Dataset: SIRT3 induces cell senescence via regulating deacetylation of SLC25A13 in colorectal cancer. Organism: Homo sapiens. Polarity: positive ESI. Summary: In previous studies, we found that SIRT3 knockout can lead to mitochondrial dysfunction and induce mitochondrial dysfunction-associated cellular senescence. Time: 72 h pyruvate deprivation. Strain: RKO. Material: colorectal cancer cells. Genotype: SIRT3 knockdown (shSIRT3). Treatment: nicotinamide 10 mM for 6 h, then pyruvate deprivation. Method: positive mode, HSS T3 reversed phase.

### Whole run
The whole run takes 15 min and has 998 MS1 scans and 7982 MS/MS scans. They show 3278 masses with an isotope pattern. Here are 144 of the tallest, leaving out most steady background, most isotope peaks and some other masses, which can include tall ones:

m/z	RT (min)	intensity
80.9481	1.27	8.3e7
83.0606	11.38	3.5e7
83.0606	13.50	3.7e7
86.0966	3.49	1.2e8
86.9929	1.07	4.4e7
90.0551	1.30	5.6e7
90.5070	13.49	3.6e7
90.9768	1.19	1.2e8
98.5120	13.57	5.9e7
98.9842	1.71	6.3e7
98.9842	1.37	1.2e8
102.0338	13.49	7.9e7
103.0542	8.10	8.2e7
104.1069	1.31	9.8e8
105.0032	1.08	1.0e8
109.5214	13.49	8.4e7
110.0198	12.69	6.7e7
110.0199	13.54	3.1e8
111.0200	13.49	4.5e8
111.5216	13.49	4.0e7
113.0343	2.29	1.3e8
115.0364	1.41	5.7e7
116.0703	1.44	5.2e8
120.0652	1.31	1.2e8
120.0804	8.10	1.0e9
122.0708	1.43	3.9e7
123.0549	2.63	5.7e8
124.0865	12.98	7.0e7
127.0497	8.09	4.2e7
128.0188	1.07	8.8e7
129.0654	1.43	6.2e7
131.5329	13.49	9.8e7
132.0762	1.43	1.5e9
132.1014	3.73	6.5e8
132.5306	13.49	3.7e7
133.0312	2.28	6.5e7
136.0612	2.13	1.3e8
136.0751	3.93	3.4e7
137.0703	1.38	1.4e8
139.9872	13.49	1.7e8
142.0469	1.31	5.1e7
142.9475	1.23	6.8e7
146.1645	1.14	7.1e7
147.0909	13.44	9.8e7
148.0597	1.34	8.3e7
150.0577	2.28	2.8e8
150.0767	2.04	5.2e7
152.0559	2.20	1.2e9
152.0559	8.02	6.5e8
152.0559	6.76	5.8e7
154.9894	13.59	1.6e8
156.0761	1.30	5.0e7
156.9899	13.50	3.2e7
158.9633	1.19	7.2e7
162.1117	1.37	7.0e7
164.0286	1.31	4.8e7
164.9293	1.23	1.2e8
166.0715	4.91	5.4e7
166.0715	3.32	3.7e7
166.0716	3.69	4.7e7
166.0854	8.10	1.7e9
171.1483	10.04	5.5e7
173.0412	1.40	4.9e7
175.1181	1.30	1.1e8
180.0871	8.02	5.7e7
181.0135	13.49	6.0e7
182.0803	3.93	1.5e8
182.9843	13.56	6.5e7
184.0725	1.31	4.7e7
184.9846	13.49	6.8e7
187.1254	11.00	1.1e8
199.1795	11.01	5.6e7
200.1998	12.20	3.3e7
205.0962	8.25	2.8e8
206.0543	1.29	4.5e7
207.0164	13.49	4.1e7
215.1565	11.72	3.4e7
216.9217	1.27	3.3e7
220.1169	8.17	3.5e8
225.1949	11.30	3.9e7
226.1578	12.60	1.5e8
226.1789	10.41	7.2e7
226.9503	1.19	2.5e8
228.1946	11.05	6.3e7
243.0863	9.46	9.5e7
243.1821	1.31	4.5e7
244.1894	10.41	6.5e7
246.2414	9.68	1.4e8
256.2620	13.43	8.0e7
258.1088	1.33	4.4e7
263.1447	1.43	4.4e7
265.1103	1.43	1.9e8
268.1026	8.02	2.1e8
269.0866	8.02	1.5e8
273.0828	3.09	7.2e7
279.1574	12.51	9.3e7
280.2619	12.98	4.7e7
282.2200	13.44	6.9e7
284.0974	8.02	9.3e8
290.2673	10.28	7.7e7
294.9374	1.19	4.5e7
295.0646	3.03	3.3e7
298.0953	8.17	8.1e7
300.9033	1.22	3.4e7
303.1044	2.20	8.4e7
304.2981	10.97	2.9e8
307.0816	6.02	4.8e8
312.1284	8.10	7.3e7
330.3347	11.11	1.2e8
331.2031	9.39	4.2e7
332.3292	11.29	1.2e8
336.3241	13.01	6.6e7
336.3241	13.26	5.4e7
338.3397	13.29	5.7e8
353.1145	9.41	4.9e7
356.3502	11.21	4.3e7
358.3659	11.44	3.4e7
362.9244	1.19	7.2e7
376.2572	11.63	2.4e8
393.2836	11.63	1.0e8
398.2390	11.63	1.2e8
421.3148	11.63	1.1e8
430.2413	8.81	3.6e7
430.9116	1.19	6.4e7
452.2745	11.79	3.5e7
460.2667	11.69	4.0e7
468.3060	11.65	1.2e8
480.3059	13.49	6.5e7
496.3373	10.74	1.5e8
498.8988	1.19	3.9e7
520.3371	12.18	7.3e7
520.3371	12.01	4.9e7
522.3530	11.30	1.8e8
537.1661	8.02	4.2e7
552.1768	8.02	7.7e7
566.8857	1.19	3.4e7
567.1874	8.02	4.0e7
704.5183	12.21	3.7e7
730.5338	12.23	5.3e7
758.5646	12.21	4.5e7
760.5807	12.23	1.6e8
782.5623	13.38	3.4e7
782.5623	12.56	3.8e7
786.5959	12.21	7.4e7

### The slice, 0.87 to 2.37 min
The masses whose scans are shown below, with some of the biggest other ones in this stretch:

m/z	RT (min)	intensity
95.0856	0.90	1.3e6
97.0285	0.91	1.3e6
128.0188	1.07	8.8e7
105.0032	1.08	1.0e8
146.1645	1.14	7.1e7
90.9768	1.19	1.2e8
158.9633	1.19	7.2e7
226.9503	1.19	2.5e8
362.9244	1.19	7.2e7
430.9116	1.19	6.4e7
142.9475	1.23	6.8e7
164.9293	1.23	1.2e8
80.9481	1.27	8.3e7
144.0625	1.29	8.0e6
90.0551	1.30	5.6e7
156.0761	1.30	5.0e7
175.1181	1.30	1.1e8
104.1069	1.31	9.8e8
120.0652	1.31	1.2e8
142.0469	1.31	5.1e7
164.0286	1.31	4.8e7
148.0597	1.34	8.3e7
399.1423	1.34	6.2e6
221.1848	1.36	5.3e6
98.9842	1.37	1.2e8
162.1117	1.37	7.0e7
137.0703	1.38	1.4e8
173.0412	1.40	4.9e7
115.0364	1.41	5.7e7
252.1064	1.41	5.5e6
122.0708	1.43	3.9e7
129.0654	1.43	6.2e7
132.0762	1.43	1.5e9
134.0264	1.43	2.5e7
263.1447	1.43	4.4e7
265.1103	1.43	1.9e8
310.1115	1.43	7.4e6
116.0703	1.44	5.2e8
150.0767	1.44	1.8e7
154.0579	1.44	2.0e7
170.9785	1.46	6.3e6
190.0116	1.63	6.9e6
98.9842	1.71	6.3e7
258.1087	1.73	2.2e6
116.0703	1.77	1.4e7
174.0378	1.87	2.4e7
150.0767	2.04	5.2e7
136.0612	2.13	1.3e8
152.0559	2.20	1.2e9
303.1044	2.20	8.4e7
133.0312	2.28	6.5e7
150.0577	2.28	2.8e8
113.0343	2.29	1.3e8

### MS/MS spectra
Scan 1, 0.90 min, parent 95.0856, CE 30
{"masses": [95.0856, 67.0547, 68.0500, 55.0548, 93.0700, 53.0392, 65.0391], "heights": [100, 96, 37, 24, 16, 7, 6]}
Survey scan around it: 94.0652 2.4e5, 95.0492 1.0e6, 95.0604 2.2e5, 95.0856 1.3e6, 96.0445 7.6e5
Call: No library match. No confident formula. Neutral losses: C2H4 to 67.0547. By mass alone: 93.0700 C7H9+, 67.0547 C5H7+.

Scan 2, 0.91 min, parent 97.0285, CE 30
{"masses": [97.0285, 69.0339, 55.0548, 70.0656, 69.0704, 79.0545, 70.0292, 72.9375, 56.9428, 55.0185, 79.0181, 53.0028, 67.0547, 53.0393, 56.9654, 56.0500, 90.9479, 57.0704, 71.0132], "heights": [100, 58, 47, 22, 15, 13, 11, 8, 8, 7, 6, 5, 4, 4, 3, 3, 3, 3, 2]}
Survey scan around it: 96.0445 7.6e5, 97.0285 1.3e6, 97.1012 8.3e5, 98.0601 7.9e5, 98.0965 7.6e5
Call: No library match. No confident formula. Neutral losses: CO to 69.0339. By mass alone: 79.0181 C5H3O+, 69.0339 C4H5O+. The spectrum may be mixed.

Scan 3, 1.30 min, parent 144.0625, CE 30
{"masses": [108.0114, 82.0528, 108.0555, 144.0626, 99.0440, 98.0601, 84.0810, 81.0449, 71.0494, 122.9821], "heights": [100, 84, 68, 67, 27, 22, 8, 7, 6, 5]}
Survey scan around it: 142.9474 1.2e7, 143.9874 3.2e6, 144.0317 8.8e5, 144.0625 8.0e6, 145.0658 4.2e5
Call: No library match. No confident formula. By mass alone: 71.0494 C4H7O+.

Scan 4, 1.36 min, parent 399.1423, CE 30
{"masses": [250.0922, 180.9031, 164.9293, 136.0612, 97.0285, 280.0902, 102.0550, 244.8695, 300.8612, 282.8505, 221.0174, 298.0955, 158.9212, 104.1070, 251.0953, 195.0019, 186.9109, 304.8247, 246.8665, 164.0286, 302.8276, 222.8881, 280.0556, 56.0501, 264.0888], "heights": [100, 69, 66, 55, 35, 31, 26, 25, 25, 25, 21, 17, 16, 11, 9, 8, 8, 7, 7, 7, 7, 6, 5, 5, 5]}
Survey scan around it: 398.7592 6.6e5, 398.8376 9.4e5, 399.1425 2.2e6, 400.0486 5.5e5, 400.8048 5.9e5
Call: Best ion formula, uncertain: C15H23N6O5S+. The call may need more than this one scan. Confidence 0.79.
Structure candidates for C15H23N6O5S [M]+, most likely first:
S-adenosyl-L-methionine, C[S+](CCC(N)C(=O)O)CC1OC(n2cnc3c(N)ncnc32)C(O)C1O (28%)
C[S+](CCC(N)C(=O)O)C(O)C1OC(n2cnc3c(N)ncnc32)CC1O (4%)
something else (68%)
Annotated peaks:
m/z 298.0955 C11H16N5O3S+
m/z 280.0902 C10H12N6O4+•
m/z 264.0888 C10H18NO5S+
m/z 250.0922 C10H12N5O3+
m/z 104.1070 C5H14NO+
m/z 102.0550 C4H8NO2+
m/z 97.0285 C5H5O2+
m/z 56.0501 C3H6N+

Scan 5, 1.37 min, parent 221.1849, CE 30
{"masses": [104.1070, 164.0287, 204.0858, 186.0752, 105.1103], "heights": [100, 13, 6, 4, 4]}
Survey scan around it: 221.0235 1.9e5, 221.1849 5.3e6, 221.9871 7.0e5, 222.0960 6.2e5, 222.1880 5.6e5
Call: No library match. Ranked ion formulas (unconfirmed): C10H25N2O3+, score 0.34. By mass alone: 104.1070 C5H14NO+. Often a marker: 104.1070 (choline); isomers are possible.

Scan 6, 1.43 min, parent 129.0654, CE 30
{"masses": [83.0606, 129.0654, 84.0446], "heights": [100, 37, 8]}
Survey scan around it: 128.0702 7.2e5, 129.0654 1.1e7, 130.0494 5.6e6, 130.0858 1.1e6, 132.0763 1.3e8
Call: The ion is C5H9N2O2+. Confidence 1.00.
Annotated peaks:
m/z 129.0654 precursor
m/z 84.0446 C4H6NO+ (loss of CH3NO)
m/z 83.0606 C4H7N2+ (loss of CH2O2)

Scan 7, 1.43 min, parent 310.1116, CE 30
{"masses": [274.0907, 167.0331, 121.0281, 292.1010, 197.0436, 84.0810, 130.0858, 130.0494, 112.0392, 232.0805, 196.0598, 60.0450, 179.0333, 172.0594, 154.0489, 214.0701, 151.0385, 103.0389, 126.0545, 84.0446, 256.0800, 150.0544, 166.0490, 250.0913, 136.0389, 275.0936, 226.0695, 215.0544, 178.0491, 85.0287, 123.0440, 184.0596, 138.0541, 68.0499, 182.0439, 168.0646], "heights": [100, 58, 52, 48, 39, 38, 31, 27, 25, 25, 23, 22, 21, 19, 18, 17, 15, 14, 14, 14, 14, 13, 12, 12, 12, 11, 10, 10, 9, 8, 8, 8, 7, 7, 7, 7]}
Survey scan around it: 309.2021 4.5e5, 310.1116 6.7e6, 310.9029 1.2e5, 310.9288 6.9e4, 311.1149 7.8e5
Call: C11H19NO9, seen as [M+H]+. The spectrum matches N-acetylneuraminate, CC(=O)NC1C(O)CC(O)(C(=O)O)OC1C(O)C(O)CO (MSI level 2). The isomer Aceneuramic acid (CC(=O)NC(C(O)CC(=O)C(=O)O)C(O)C(O)C(O)CO) fits about as well.
Annotated peaks:
m/z 274.0907 C11H16NO7+ (loss of 2 H2O)
m/z 250.0913 C9H16NO7+ (loss of C2H4O2)
m/z 232.0805 C9H14NO6+ (loss of C2H6O3)
m/z 215.0544 C9H11O6+
m/z 214.0701 C9H12NO5+
m/z 197.0436 C9H9O5+
m/z 196.0598 C9H10NO4+
m/z 184.0596 C8H10NO4+
m/z 182.0439 C8H8NO4+
m/z 179.0333 C9H7O4+
m/z 178.0491 C9H8NO3+
m/z 172.0594 C7H10NO4+
m/z 168.0646 C8H10NO3+
m/z 167.0331 C8H7O4+
m/z 166.0490 C8H8NO3+
m/z 154.0489 C7H8NO3+
m/z 151.0385 C8H7O3+
m/z 150.0544 C8H8NO2+
m/z 138.0541 C7H8NO2+
m/z 136.0389 C7H6NO2+
m/z 130.0494 C5H8NO3+
m/z 126.0545 C6H8NO2+
m/z 123.0440 C7H7O2+
m/z 121.0281 C7H5O2+
m/z 112.0392 C5H6NO2+
m/z 103.0389 C4H7O3+
m/z 85.0287 C4H5O2+
m/z 84.0446 C4H6NO+
m/z 68.0499 C4H6N+
m/z 60.0450 C2H6NO+

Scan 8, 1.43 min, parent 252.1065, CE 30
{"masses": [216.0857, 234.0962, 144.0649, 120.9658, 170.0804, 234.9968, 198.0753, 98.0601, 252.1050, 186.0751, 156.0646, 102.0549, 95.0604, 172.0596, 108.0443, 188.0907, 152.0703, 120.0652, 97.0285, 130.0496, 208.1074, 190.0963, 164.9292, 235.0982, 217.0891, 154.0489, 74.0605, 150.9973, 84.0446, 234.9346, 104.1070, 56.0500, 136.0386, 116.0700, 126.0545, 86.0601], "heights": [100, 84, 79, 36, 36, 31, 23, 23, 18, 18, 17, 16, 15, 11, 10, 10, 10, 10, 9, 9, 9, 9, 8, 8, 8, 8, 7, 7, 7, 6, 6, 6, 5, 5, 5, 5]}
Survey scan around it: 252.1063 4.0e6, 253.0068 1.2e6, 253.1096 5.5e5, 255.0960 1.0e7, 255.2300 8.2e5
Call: Likely formula C9H17NO7 ([M+H]+, ion C9H18NO7+). Confidence 0.96. Likely class: Carboxylic acids and derivatives.
Structure candidates for C9H17NO7 [M+H]+, most likely first:
CC(O)C(O)C(O)C(=O)NC(C)(CO)C(=O)O (5%)
CC(O)C(NC(C=O)C(O)C(O)CO)C(=O)O (in silico) (5%)
something else (90%)
Annotated peaks:
m/z 252.1050 precursor
m/z 234.0962 C9H16NO6+ (loss of H2O)
m/z 216.0857 C9H14NO5+ (loss of 2 H2O)
m/z 198.0753 C9H12NO4+ (loss of 3 H2O)
m/z 188.0907 C8H14NO4+ (loss of CH2O2 + H2O)
m/z 186.0751 C8H12NO4+
m/z 172.0596 C7H10NO4+
m/z 170.0804 C8H12NO3+
m/z 156.0646 C7H10NO3+
m/z 154.0489 C7H8NO3+
m/z 152.0703 C8H10NO2+
m/z 144.0649 C6H10NO3+
m/z 136.0386 C7H6NO2+
m/z 130.0496 C5H8NO3+
m/z 126.0545 C6H8NO2+
m/z 120.0652 C4H10NO3+
m/z 116.0700 C5H10NO2+
m/z 108.0443 C6H6NO+
m/z 104.1070 C5H14NO+
m/z 102.0549 C4H8NO2+
m/z 98.0601 C5H8NO+
m/z 97.0285 C5H5O2+
m/z 86.0601 C4H8NO+
m/z 84.0446 C4H6NO+
m/z 74.0605 C3H8NO+
m/z 56.0500 C3H6N+

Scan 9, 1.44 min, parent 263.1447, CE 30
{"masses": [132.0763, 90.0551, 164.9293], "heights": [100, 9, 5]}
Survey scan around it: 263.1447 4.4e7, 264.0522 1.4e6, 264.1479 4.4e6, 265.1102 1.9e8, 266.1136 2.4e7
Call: The ion is C8H19N6O4+. Confidence 1.00. Likely class: Carboxylic acids and derivatives.
Annotated peaks:
m/z 132.0763 C4H10N3O2+
m/z 90.0551 C3H8NO2+

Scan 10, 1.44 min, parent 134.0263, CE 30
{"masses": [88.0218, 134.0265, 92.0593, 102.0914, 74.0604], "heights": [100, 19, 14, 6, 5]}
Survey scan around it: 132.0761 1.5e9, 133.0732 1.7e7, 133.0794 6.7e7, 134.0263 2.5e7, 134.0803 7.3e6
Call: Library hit: Thiazolidine-4-carboxylic acid; C4H7NO2S; [M+H]+; O=C(O)C1CSCN1. Compound class: Carboxylic acids and derivatives.
Annotated peaks:
m/z 134.0265 precursor
m/z 88.0218 C3H6NS+ (loss of CH2O2)

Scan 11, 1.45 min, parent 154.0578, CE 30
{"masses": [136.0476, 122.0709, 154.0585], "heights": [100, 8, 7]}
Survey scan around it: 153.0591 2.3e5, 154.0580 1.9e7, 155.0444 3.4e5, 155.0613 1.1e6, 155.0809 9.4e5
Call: [M+Na]+ of C4H9N3O2, probably Creatine, CN(CC(=O)O)C(=N)N. Confidence 0.78. Likely class: Carboxylic acids and derivatives.
Structure candidates for C4H9N3O2 [M+Na]+, most likely first:
Creatine, CN(CC(=O)O)C(=N)N (78%)
2-carbamimidamidopropanoic acid, CC(NC(=N)N)C(=O)O (5%)
something else (17%)
Annotated peaks:
m/z 154.0585 precursor
m/z 136.0476 C4H7N3NaO+ (loss of H2O)

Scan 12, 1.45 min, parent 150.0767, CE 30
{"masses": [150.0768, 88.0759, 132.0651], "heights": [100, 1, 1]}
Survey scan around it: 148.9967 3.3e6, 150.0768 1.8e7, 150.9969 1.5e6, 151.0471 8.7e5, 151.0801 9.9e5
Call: Best ion formula, uncertain: C6H8N5+. May be an in-source fragment.

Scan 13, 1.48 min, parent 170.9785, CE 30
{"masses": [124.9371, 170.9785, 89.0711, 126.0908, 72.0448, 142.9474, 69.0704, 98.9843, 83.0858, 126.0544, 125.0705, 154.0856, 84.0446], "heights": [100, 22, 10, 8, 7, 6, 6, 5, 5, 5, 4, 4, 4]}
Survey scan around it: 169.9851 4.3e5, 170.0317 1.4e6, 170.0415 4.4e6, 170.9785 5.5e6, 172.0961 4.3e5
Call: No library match. No confident formula. Neutral losses: C2H6O to 124.9371.

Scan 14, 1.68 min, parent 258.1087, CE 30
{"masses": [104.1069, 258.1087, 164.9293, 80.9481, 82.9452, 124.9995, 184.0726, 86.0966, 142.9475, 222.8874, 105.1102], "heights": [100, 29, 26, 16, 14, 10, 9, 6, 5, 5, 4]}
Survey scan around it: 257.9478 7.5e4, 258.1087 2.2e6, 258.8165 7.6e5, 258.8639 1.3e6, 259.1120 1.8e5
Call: The ion is C8H21NO6P+. Confidence 1.00.
Annotated peaks:
m/z 258.1087 precursor
m/z 184.0726 C5H15NO4P+ (loss of C3H6O2)
m/z 124.9995 C2H6O4P+
m/z 104.1069 C5H14NO+
m/z 86.0966 C5H12N+

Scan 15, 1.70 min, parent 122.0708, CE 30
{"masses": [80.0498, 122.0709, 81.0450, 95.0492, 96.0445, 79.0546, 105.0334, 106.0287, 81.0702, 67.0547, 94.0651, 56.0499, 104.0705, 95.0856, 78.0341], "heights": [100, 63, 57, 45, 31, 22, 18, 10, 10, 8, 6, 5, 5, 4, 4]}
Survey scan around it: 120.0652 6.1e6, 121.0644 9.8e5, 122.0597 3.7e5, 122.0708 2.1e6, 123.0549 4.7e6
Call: The ion is C6H8N3+. Confidence 0.95.
Annotated peaks:
m/z 122.0709 precursor
m/z 81.0450 C4H5N2+ (loss of C2H3N)
m/z 80.0498 C5H6N+ (loss of CH2N2)
m/z 78.0341 C5H4N+ (loss of CH4N2)
m/z 67.0547 C5H7+ (loss of CHN3)
m/z 56.0499 C3H6N+ (loss of C3H2N2)

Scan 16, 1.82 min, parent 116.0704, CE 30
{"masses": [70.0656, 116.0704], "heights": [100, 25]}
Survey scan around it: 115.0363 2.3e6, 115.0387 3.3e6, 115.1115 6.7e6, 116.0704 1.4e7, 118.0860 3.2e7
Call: [M+H]+ of C5H9NO2: Proline, O=C(O)C1CCCN1. Confidence 0.92. Likely class: Carboxylic acids and derivatives.
Structure candidates for C5H9NO2 [M+H]+, most likely first:
Proline, O=C(O)C1CCCN1 (92%)
something else (8%)
Annotated peaks:
m/z 116.0704 precursor
m/z 70.0656 C4H8N+ pyrrolinium (proline/pyrrolidine immonium)

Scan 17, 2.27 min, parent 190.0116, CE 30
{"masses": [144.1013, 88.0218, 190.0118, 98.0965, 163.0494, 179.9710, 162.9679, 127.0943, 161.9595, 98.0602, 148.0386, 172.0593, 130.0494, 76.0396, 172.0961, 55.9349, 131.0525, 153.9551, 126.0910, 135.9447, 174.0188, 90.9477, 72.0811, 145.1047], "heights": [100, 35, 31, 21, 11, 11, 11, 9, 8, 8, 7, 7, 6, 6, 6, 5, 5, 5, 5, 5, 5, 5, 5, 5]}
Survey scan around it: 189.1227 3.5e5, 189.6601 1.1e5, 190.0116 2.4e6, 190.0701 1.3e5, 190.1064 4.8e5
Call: Reads as inorganic or metal-containing ion. A better scan would help confirm this. Confidence 0.78.

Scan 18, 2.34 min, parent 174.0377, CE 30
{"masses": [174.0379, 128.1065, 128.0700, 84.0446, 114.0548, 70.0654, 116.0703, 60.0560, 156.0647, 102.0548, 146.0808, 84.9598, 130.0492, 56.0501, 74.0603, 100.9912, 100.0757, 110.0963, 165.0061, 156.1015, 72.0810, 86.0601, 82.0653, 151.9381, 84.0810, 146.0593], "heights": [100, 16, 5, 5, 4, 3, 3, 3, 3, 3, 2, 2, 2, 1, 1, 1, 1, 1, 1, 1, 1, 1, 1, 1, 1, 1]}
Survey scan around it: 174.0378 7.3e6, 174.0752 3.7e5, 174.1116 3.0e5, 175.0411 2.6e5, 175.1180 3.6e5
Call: The ion is C5H5N5NaO+. This ion alone may not settle the call.

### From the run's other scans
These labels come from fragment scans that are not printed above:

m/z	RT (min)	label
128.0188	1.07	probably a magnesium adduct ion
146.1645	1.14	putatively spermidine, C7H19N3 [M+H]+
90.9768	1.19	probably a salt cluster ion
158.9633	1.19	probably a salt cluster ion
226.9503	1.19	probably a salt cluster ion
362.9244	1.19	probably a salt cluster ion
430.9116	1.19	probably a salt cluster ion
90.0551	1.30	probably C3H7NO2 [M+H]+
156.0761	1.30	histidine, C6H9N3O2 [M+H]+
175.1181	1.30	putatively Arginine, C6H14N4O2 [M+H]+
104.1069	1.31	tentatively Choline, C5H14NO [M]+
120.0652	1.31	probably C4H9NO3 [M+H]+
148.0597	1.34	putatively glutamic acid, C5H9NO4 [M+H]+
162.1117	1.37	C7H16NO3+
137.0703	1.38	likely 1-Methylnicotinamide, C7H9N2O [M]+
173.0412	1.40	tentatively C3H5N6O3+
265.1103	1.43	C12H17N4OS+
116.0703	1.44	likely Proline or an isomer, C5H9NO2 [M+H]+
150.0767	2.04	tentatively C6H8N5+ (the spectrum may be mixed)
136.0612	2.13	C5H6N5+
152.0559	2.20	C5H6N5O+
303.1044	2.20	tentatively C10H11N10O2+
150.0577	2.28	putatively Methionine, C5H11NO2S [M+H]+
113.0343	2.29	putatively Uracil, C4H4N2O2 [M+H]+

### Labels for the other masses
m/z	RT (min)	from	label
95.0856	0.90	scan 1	unassigned
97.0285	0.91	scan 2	unassigned
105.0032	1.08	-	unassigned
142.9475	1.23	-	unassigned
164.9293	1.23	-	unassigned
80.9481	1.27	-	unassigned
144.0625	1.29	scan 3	unassigned
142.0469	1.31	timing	probably [M+Na]+ of the molecule that gives 120.0652 (C4H9NO3)
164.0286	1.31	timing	probably [M+2Na-H]+ of the molecule that gives 120.0652 (C4H9NO3)
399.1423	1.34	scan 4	tentatively C15H23N6O5S+
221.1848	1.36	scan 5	unassigned
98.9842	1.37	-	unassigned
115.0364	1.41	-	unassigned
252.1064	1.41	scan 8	probably C9H17NO7 [M+H]+
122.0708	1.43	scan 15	C6H8N3+
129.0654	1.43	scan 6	C5H9N2O2+
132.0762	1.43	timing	probably [M+H]+ of the molecule that gives 154.0579 (likely Creatine)
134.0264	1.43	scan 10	putatively Thiazolidine-4-carboxylic acid, C4H7NO2S [M+H]+
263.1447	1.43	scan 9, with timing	probably [2M+H]+ of the molecule that gives 154.0579 (likely Creatine)
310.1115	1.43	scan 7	putatively N-acetylneuraminate or an isomer, C11H19NO9 [M+H]+
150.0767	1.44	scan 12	tentatively C6H8N5+
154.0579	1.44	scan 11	likely Creatine, C4H9N3O2 [M+Na]+
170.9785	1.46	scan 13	unassigned
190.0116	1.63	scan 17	probably an inorganic or metal-containing ion
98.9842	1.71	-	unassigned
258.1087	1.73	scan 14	C8H21NO6P+
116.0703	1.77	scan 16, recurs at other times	Proline, C5H9NO2 [M+H]+ (perhaps background, or a peak's tail)
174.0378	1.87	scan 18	probably C5H5N5NaO+
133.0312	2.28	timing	probably [M+H-NH3]+ of the molecule that gives 150.0577 (putatively Methionine)

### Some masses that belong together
- At 1.31 min, 3 masses probably come from one molecule, C4H9NO3: 120.0652 [M+H]+, 142.0469 [M+Na]+ and 164.0286 [M+2Na-H]+.
- At 1.44 min, 3 masses probably come from one molecule, likely Creatine (C4H9N3O2): 154.0579 [M+Na]+, 132.0762 [M+H]+ and 263.1447 [2M+H]+.
- At 2.28 min, 2 masses probably come from one molecule, putatively Methionine (C5H11NO2S): 150.0577 [M+H]+ and 133.0312 [M+H-NH3]+.